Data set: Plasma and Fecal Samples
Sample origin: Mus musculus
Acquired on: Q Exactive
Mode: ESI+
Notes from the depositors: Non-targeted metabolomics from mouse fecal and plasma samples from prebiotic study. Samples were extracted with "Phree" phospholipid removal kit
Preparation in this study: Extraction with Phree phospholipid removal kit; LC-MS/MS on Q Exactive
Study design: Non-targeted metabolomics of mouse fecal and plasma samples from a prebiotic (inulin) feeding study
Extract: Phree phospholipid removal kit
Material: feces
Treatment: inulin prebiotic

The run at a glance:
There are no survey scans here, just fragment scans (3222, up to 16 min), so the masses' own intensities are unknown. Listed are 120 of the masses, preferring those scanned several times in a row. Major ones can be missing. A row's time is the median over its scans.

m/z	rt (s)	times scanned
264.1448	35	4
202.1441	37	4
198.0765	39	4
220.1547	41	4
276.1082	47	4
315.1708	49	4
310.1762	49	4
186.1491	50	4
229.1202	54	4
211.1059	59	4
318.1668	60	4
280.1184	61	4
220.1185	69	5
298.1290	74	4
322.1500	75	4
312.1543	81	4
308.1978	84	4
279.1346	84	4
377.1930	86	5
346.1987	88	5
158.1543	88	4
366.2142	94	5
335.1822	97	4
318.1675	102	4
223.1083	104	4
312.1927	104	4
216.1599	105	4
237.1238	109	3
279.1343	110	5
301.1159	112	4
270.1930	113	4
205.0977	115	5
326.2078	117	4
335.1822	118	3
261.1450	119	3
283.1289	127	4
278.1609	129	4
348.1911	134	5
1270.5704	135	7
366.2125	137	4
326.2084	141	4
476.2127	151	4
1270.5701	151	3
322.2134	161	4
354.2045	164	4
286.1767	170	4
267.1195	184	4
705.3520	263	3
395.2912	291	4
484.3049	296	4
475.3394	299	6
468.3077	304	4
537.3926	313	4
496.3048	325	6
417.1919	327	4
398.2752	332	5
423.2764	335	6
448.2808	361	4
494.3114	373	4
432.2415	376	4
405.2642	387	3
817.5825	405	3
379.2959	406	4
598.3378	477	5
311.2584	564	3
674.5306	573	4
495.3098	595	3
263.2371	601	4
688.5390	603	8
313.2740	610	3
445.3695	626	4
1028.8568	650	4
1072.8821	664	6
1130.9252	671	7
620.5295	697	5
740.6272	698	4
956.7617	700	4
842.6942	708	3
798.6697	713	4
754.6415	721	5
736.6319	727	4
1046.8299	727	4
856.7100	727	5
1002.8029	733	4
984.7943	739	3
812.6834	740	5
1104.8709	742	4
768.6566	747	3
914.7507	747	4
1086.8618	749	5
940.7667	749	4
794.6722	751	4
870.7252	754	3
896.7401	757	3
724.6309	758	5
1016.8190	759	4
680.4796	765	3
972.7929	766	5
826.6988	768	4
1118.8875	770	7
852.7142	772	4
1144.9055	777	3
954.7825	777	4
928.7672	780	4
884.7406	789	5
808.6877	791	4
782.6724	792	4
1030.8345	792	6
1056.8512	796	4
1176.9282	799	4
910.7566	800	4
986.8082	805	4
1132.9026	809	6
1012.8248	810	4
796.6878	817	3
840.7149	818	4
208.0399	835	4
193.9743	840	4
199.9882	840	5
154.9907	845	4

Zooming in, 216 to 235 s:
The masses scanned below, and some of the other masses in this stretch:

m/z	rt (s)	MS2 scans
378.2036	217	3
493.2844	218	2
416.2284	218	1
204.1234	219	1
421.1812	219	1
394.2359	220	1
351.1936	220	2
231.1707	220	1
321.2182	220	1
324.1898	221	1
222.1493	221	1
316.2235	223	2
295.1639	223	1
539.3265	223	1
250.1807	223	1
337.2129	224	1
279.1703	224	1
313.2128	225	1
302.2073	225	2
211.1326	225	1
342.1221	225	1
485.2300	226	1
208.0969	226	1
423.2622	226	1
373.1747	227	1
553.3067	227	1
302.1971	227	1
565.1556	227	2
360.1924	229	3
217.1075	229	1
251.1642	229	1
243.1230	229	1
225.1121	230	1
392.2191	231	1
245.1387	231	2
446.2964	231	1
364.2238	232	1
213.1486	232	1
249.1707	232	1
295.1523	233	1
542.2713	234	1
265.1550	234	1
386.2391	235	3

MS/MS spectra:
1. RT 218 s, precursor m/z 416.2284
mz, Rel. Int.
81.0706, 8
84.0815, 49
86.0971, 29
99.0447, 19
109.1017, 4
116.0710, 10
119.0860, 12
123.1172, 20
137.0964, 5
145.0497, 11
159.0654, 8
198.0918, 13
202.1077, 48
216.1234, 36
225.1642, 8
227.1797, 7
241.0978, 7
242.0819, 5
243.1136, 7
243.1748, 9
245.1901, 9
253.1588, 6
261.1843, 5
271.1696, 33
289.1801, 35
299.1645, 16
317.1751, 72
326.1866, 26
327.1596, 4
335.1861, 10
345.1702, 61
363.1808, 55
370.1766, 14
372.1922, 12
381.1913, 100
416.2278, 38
Composition C20H34NO8+; not identified further.
Assigned peaks:
  416.2278: precursor
  381.1913: C20H29O7+
  363.1808: C20H27O6+
  345.1702: C20H25O5+
  335.1861: C19H27O5+
  327.1596: C20H23O4+
  317.1751: C19H25O4+
  299.1645: C19H23O3+
  289.1801: C18H25O3+
  271.1696: C18H23O2+
  261.1843: C17H25O2+
  253.1588: C18H21O+
  245.1901: C17H25O+
  243.1748: C17H23O+
  227.1797: C17H23+
  225.1642: C17H21+
  216.1234: C10H18NO4+
  202.1077: C9H16NO4+
  198.0918: C13H12NO+
  159.0654: C7H11O4+
  145.0497: C6H9O4+
  137.0964: C9H13O+
  123.1172: C9H15+
  119.0860: C9H11+
  109.1017: C8H13+
  99.0447: C5H7O2+
  81.0706: C6H9+

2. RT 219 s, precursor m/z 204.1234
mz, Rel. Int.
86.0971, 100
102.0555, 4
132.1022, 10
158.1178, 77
Composition C9H18NO4+; not identified further.
Assigned peaks:
  158.1178: C8H16NO2+
  132.1022: C6H14NO2+
  102.0555: C4H8NO2+
  86.0971: C5H12N+

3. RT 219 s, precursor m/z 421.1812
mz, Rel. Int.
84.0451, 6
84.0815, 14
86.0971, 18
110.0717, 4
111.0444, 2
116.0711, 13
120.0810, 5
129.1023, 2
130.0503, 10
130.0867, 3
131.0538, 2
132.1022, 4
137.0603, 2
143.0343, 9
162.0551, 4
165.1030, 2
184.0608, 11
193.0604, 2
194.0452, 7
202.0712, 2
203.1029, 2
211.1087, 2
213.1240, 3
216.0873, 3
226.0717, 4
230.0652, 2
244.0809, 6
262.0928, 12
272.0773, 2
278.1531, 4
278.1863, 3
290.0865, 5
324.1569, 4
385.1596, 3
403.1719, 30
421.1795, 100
Losses from the precursor: H2O to 403.1719, 2 H2O to 385.1596. Formula candidates: C17H29N2O10+, score 0.81. The first would be C17H28N2O10 as [M+H]+. Assuming C17H29N2O10+: fragments: 403.1719 C17H27N2O9+, 385.1596 C17H25N2O8+, 290.0865 C11H16NO8+, 272.0773 C11H14NO7+, 262.0928 C10H16NO7+, 244.0809 C10H14NO6+, 226.0717 C10H12NO5+, 216.0873 C9H14NO5+, 213.1240 C10H17N2O3+, 211.1087 C10H15N2O3+, 203.1029 C8H15N2O4+, 202.0712 C8H12NO5+, 194.0452 C9H8NO4+, 193.0604 C9H9N2O3+, 184.0608 C8H10NO4+, 165.1030 C9H13N2O+, 162.0551 C9H8NO2+, 143.0343 C6H7O4+, 137.0603 C8H9O2+, 132.1022 C6H14NO2+, 130.0867 C6H12NO2+, 130.0503 C5H8NO3+, 129.1023 C6H13N2O+, 120.0810 C8H10N+, 116.0711 C5H10NO2+, 111.0444 C6H7O2+, 86.0971 C5H12N+, 84.0815 C5H10N+, 84.0451 C4H6NO+. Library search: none.

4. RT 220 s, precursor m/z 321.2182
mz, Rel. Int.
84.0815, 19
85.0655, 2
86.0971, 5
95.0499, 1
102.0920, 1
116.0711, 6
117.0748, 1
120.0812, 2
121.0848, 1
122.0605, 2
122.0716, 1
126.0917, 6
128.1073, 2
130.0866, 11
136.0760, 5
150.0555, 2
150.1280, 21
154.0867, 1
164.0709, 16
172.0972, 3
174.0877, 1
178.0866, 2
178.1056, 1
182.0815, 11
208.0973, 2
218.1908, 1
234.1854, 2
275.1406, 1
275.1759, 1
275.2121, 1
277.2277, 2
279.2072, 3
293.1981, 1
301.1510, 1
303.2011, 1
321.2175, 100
Likely formula C18H28N2O3 ([M+H]+, ion C18H29N2O3+). Class: Carboxylic acids and derivatives.
Assigned peaks:
  321.2175: precursor
  279.2072: C16H27N2O2+
  277.2277: C17H29N2O+
  275.1759: C16H23N2O2+
  234.1854: C15H24NO+
  218.1908: C15H24N+
  208.0973: C11H14NO3+
  182.0815: C9H12NO3+
  178.0866: C10H12NO2+
  172.0972: C8H14NO3+
  164.0709: C9H10NO2+
  154.0867: C8H12NO2+
  150.1280: C10H16N+
  150.0555: C8H8NO2+
  136.0760: C8H10NO+
  130.0866: C6H12NO2+
  128.1073: C7H14NO+
  126.0917: C7H12NO+
  122.0605: C7H8NO+
  120.0812: C8H10N+
  116.0711: C5H10NO2+
  102.0920: C5H12NO+
  86.0971: C5H12N+
  85.0655: C5H9O+
  84.0815: C5H10N+

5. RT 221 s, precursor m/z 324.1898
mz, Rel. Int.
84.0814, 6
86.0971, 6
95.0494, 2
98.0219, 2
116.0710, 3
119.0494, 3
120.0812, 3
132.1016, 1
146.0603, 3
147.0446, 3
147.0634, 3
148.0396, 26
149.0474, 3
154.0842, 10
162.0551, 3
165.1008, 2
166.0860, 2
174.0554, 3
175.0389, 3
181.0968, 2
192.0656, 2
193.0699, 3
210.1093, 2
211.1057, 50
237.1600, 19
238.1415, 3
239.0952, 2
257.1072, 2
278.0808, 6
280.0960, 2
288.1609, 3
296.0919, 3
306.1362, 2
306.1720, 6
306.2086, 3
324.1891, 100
Likely formula C14H27N3O4 ([M+Na]+, ion C14H27N3NaO4+).
Assigned peaks:
  324.1891: precursor
  238.1415: C11H21NNaO3+
  237.1600: C13H21N2O2+
  211.1057: C8H16N2NaO3+
  175.0389: C10H7O3+
  174.0554: C10H8NO2+
  162.0551: C9H8NO2+
  154.0842: C6H13NNaO2+
  148.0396: C8H6NO2+
  147.0446: C9H7O2+
  146.0603: C9H8NO+
  120.0812: C8H10N+
  119.0494: C8H7O+
  116.0710: C5H10NO2+
  98.0219: C2H5NNaO2+
  86.0971: C5H12N+
  84.0814: C5H10N+

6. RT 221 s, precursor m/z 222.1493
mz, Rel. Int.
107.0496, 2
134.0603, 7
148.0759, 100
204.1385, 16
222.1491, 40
Composition C13H20NO2+; not identified further.
Assigned peaks:
  222.1491: precursor
  204.1385: C13H18NO+
  148.0759: C9H10NO+
  134.0603: C8H8NO+

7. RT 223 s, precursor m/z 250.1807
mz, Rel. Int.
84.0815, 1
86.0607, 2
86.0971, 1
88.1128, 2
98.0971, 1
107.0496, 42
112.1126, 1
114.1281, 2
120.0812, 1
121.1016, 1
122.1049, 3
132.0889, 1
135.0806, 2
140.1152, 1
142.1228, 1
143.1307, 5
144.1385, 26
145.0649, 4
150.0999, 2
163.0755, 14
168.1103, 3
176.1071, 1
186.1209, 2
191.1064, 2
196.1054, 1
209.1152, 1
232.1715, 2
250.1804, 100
Likely formula C15H23NO2 ([M+H]+, ion C15H24NO2+).
Assigned peaks:
  250.1804: precursor
  191.1064: C12H15O2+
  163.0755: C10H11O2+
  144.1385: C8H18NO+
  135.0806: C9H11O+
  114.1281: C7H16N+
  107.0496: C7H7O+
  88.1128: C5H14N+
  86.0607: C4H8NO+

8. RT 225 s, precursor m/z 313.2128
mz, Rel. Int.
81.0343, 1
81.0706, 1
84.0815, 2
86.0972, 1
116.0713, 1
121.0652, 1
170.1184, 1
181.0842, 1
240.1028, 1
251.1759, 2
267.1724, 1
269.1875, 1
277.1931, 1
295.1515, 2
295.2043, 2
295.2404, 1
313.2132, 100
Composition C16H29N2O4+; not identified further.
Assigned peaks:
  313.2132: precursor
  277.1931: C16H25N2O2+
  269.1875: C14H25N2O3+
  251.1759: C14H23N2O2+
  170.1184: C9H16NO2+
  121.0652: C8H9O+
  116.0713: C5H10NO2+
  86.0972: C5H12N+
  84.0815: C5H10N+
  81.0706: C6H9+
  81.0343: C5H5O+

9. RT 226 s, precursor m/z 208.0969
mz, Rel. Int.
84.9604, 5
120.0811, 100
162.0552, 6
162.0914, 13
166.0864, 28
N-acetylphenylalanine, C11H13NO3, [M+H]+, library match (level 2). SMILES CC(=O)NC(Cc1ccccc1)C(=O)O. Compound class: Organic acids and derivatives / Carboxylic acids and derivatives.
Assigned peaks:
  166.0864: C9H12NO2+
  162.0914: C10H12NO+
  120.0811: C8H10N+ phenylalanine immonium

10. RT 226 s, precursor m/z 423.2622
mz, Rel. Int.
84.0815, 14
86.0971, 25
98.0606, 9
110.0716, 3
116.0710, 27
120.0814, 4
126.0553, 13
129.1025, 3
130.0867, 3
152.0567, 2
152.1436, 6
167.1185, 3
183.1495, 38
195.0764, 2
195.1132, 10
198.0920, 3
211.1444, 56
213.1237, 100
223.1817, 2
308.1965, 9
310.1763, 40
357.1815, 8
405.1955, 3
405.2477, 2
Likely formula C21H34N4O5 ([M+H]+, ion C21H35N4O5+). Class: Polypeptides.
Assigned peaks:
  310.1763: C15H24N3O4+
  308.1965: C16H26N3O3+
  213.1237: C10H17N2O3+
  211.1444: C11H19N2O2+
  195.1132: C10H15N2O2+
  183.1495: C10H19N2O+
  152.1436: C10H18N+
  126.0553: C6H8NO2+
  120.0814: C8H10N+
  116.0710: C5H10NO2+
  98.0606: C5H8NO+
  86.0971: C5H12N+
  84.0815: C5H10N+
Candidates for C21H34N4O5 [M+H]+, with the chance of each:
  CC(C)CC(N)C(=O)N1CCCC1C(=O)N1CCCC1C(=O)N1CCCC1C(=O)O (in silico) (0.12)
  CCC(C)C(N)C(=O)N1CCCC1C(=O)N1CCCC1C(=O)N1CCCC1C(=O)O (in silico) (0.09)
  other (0.79)

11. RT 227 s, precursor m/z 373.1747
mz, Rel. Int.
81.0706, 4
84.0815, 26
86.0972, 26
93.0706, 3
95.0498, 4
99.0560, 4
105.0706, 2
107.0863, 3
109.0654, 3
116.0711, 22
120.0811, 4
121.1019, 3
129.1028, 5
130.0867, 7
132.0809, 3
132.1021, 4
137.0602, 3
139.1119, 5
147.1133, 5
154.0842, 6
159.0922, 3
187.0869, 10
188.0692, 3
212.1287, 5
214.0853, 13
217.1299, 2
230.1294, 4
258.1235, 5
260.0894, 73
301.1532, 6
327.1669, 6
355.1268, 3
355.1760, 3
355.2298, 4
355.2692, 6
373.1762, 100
Best ion formula, uncertain: C18H26N2NaO5+. This ion alone may not settle the call.
Assigned peaks:
  373.1762: precursor
  301.1532: C15H22N2NaO3+
  260.0894: C12H15NNaO4+
  214.0853: C11H13NNaO2+
  212.1287: C11H18NO3+
  188.0692: C9H11NNaO2+
  187.0869: C11H11N2O+
  154.0842: C6H13NNaO2+
  147.1133: C6H15N2O2+
  139.1119: C9H15O+
  132.1021: C6H14NO2+
  132.0809: C9H10N+
  130.0867: C6H12NO2+
  129.1028: C6H13N2O+
  120.0811: C8H10N+
  116.0711: C5H10NO2+
  99.0560: C4H7N2O+
  95.0498: C6H7O+
  86.0972: C5H12N+
  84.0815: C5H10N+
  81.0706: C6H9+

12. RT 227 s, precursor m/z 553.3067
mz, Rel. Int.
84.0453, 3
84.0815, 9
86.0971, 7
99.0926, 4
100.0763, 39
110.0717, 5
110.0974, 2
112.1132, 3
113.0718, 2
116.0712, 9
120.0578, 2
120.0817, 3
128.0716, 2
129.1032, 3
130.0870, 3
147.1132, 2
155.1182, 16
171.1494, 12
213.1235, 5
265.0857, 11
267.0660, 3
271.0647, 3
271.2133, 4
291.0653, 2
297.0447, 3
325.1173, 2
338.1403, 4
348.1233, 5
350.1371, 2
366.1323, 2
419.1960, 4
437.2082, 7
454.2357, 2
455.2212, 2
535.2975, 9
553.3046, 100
Losses from the precursor: H2O to 535.2975. Low-mass fragments fit 130.0870 C6H12NO2+, 129.1032 C6H13N2O+, 120.0817 C8H10N+, 116.0712 C5H10NO2+, 112.1132 C7H14N+, 110.0974 C7H12N+, 100.0763 C5H10NO+, 99.0926 C5H11N2+, 86.0971 C5H12N+, 84.0815 C5H10N+, 84.0453 C4H6NO+. Commonly read as 86.0971 (leucine or isoleucine immonium), 84.0815 (lysine or pipecolate immonium), though other structures fit. Formula candidates: C27H45N4O6S+, score 0.18. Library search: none.

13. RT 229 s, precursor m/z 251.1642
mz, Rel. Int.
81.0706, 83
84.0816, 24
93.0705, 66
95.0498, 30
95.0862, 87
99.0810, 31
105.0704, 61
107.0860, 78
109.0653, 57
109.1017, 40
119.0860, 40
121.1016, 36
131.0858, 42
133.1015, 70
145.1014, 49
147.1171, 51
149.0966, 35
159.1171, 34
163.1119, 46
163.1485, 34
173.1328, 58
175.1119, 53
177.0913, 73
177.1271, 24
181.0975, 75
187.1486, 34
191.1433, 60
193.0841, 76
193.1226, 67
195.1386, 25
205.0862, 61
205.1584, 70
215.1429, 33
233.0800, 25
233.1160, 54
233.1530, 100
Losses from the precursor: H2O to 233.1530, CH2O2 to 205.1584, C2H4O2 to 191.1433, CH2O2 + H2O to 187.1486. Low-mass fragments fit 173.1328 C13H17+, 163.1485 C12H19+, 159.1171 C12H15+, 149.0966 C10H13O+, 147.1171 C11H15+, 145.1014 C11H13+, 133.1015 C10H13+, 131.0858 C10H11+, 121.1016 C9H13+, 119.0860 C9H11+, 109.1017 C8H13+, 109.0653 C7H9O+, 107.0860 C8H11+, 105.0704 C8H9+, 99.0810 C6H11O+, 95.0862 C7H11+, 95.0498 C6H7O+, 93.0705 C7H9+, 84.0816 C5H10N+, 81.0706 C6H9+. Commonly read as 84.0816 (lysine or pipecolate immonium), though other structures fit. No confident formula. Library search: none.

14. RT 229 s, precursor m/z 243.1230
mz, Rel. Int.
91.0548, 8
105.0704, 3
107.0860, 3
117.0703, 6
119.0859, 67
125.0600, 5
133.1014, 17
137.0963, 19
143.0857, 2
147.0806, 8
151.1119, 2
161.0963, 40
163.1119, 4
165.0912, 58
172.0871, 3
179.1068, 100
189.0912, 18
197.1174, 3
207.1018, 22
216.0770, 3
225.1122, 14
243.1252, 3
Likely formula C12H18O5 ([M+H]+, ion C12H19O5+).
Assigned peaks:
  243.1252: precursor
  225.1122: C12H17O4+
  207.1018: C12H15O3+
  189.0912: C12H13O2+
  179.1068: C11H15O2+
  165.0912: C10H13O2+
  161.0963: C11H13O+
  147.0806: C10H11O+
  137.0963: C9H13O+
  133.1014: C10H13+
  125.0600: C7H9O2+
  119.0859: C9H11+
  117.0703: C9H9+
  91.0548: C7H7+

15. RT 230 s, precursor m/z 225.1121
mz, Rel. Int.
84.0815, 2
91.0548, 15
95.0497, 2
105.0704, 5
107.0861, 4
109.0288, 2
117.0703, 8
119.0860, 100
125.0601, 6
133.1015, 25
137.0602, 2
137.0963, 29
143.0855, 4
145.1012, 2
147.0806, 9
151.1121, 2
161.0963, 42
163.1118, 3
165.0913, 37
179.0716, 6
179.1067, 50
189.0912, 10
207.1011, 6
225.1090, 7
Appears at about the same time as scan 14, and the two masses fit one molecule, C12H18O5, as [M+H]+ there and [M+H-H2O]+ here. That would make the ion C12H17O4+.
Assigned peaks:
  207.1011: C12H15O3+
  189.0912: C12H13O2+
  179.1067: C11H15O2+
  179.0716: C10H11O3+
  165.0913: C10H13O2+
  161.0963: C11H13O+
  147.0806: C10H11O+
  137.0963: C9H13O+
  133.1015: C10H13+
  125.0601: C7H9O2+
  119.0860: C9H11+
  117.0703: C9H9+
  107.0861: C8H11+
  105.0704: C8H9+
  91.0548: C7H7+

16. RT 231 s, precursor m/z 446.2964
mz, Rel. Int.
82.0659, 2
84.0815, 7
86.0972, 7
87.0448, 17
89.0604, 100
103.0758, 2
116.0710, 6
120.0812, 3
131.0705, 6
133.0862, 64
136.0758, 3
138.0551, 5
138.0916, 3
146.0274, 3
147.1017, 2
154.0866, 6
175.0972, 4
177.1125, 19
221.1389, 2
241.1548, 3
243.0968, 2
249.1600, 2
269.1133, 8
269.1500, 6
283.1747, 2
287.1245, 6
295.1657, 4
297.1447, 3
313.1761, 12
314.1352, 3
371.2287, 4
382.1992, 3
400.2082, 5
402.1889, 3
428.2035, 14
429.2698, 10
Likely formula C19H40O10 ([M+NH4]+, ion C19H44NO10+). Class: Organooxygen compounds.
Assigned peaks:
  429.2698: C19H41O10+
  177.1125: C8H17O4+
  175.0972: C8H15O4+
  154.0866: C8H12NO2+
  133.0862: C6H13O3+
  131.0705: C6H11O3+
  89.0604: C4H9O2+
  87.0448: C4H7O2+
Candidates for C19H40O10 [M+NH4]+, with the chance of each:
  CC(O)COCCOCCOCCOCCOCCOCCOCCOCCO (0.27)
  CC(CO)OCCOCCOCCOCCOCCOCCOCCOCCO (in silico) (0.09)
  nonaethylene glycol monomethyl ether, COCCOCCOCCOCCOCCOCCOCCOCCOCCO (0.07)
  OCCCOCCOCCOCCOCCOCCOCCOCCOCCO (in silico) (0.04)
  other (0.53)

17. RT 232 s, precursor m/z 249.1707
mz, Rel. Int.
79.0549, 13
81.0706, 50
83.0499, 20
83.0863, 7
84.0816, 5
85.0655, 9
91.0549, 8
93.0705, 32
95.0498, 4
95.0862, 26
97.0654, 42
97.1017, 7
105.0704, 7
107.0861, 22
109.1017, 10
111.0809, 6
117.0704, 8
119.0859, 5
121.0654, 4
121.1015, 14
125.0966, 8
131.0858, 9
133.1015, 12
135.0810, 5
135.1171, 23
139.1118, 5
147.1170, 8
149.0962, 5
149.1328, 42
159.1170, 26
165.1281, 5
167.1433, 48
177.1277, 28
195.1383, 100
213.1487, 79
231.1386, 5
Likely formula C12H24O5 ([M+H]+, ion C12H25O5+).
Assigned peaks:
  213.1487: C12H21O3+
  195.1383: C12H19O2+
  177.1277: C12H17O+
  167.1433: C11H19O+
  165.1281: C11H17O+
  159.1170: C12H15+
  149.1328: C11H17+
  149.0962: C10H13O+
  147.1170: C11H15+
  139.1118: C9H15O+
  135.1171: C10H15+
  135.0810: C9H11O+
  133.1015: C10H13+
  131.0858: C10H11+
  125.0966: C8H13O+
  121.1015: C9H13+
  121.0654: C8H9O+
  119.0859: C9H11+
  117.0704: C9H9+
  111.0809: C7H11O+
  109.1017: C8H13+
  107.0861: C8H11+
  105.0704: C8H9+
  97.1017: C7H13+
  97.0654: C6H9O+
  95.0862: C7H11+
  95.0498: C6H7O+
  93.0705: C7H9+
  91.0549: C7H7+
  85.0655: C5H9O+
  83.0863: C6H11+
  83.0499: C5H7O+
  81.0706: C6H9+
  79.0549: C6H7+
Candidates for C12H24O5 [M+H]+, with the chance of each:
  O=C(O)CCCCCCCCC(O)C(O)CO (in silico) (0.09)
  O=C(O)CCCCCCCC(O)C(O)CCO (in silico) (0.03)
  other (0.88)

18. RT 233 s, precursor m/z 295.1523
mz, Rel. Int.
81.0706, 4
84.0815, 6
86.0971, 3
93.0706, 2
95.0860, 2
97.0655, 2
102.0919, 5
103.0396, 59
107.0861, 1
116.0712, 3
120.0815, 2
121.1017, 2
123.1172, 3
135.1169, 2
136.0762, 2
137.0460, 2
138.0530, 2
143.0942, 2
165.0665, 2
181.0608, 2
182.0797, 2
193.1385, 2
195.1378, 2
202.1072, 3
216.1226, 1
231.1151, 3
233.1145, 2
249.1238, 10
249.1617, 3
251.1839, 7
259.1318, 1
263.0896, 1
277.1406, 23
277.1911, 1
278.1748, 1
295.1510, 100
Low-mass fragments fit 123.1172 C9H15+, 103.0396 C4H7O3+, 102.0919 C5H12NO+, 86.0971 C5H12N+, 84.0815 C5H10N+, 81.0706 C6H9+. No confident formula. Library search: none.

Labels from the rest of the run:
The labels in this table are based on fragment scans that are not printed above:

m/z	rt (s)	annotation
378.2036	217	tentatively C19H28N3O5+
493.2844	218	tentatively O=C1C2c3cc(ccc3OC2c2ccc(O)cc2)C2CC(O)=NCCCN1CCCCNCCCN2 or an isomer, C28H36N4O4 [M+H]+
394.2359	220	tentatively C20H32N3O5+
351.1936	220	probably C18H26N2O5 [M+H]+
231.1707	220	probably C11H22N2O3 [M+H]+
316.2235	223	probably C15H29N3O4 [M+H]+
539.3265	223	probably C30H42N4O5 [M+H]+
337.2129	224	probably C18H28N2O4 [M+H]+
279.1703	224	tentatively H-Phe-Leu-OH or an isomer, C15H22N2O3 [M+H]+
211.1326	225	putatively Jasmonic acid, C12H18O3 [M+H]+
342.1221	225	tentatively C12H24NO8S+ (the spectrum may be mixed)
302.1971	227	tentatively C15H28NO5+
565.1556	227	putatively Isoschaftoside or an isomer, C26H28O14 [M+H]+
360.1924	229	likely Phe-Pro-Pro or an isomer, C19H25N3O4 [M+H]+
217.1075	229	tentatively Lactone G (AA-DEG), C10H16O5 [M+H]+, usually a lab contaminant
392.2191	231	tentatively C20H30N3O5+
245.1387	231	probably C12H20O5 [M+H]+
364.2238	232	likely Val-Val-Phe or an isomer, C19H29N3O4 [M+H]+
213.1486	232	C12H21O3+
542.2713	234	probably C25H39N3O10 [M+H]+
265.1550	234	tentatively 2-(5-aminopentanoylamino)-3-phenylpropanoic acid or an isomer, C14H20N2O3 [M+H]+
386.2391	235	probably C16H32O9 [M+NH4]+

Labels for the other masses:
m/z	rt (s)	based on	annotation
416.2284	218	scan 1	C20H34NO8+
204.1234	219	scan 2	C9H18NO4+
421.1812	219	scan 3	not assigned
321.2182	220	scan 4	probably C18H28N2O3 [M+H]+
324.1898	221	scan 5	probably C14H27N3O4 [M+Na]+
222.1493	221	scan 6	C13H20NO2+
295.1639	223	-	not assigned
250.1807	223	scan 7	probably C15H23NO2 [M+H]+
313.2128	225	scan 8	C16H29N2O4+
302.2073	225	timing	probably [M+H]+ of the molecule that gives 324.1898 (C14H27N3O4)
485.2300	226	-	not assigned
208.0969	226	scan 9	putatively N-acetylphenylalanine, C11H13NO3 [M+H]+
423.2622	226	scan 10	probably C21H34N4O5 [M+H]+
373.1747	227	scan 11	tentatively C18H26N2NaO5+
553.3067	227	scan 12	not assigned
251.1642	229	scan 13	not assigned
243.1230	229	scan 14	probably C12H18O5 [M+H]+
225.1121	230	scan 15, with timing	probably [M+H-H2O]+ of the molecule that gives 243.1230 (C12H18O5)
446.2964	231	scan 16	probably C19H40O10 [M+NH4]+
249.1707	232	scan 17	probably C12H24O5 [M+H]+
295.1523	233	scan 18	not assigned

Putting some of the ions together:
- At 221 s, 2 masses probably come from one molecule, C14H27N3O4: 324.1898 [M+Na]+ and 302.2073 [M+H]+.
- At 229 s, 2 masses probably come from one molecule, C12H18O5: 243.1230 [M+H]+ and 225.1121 [M+H-H2O]+.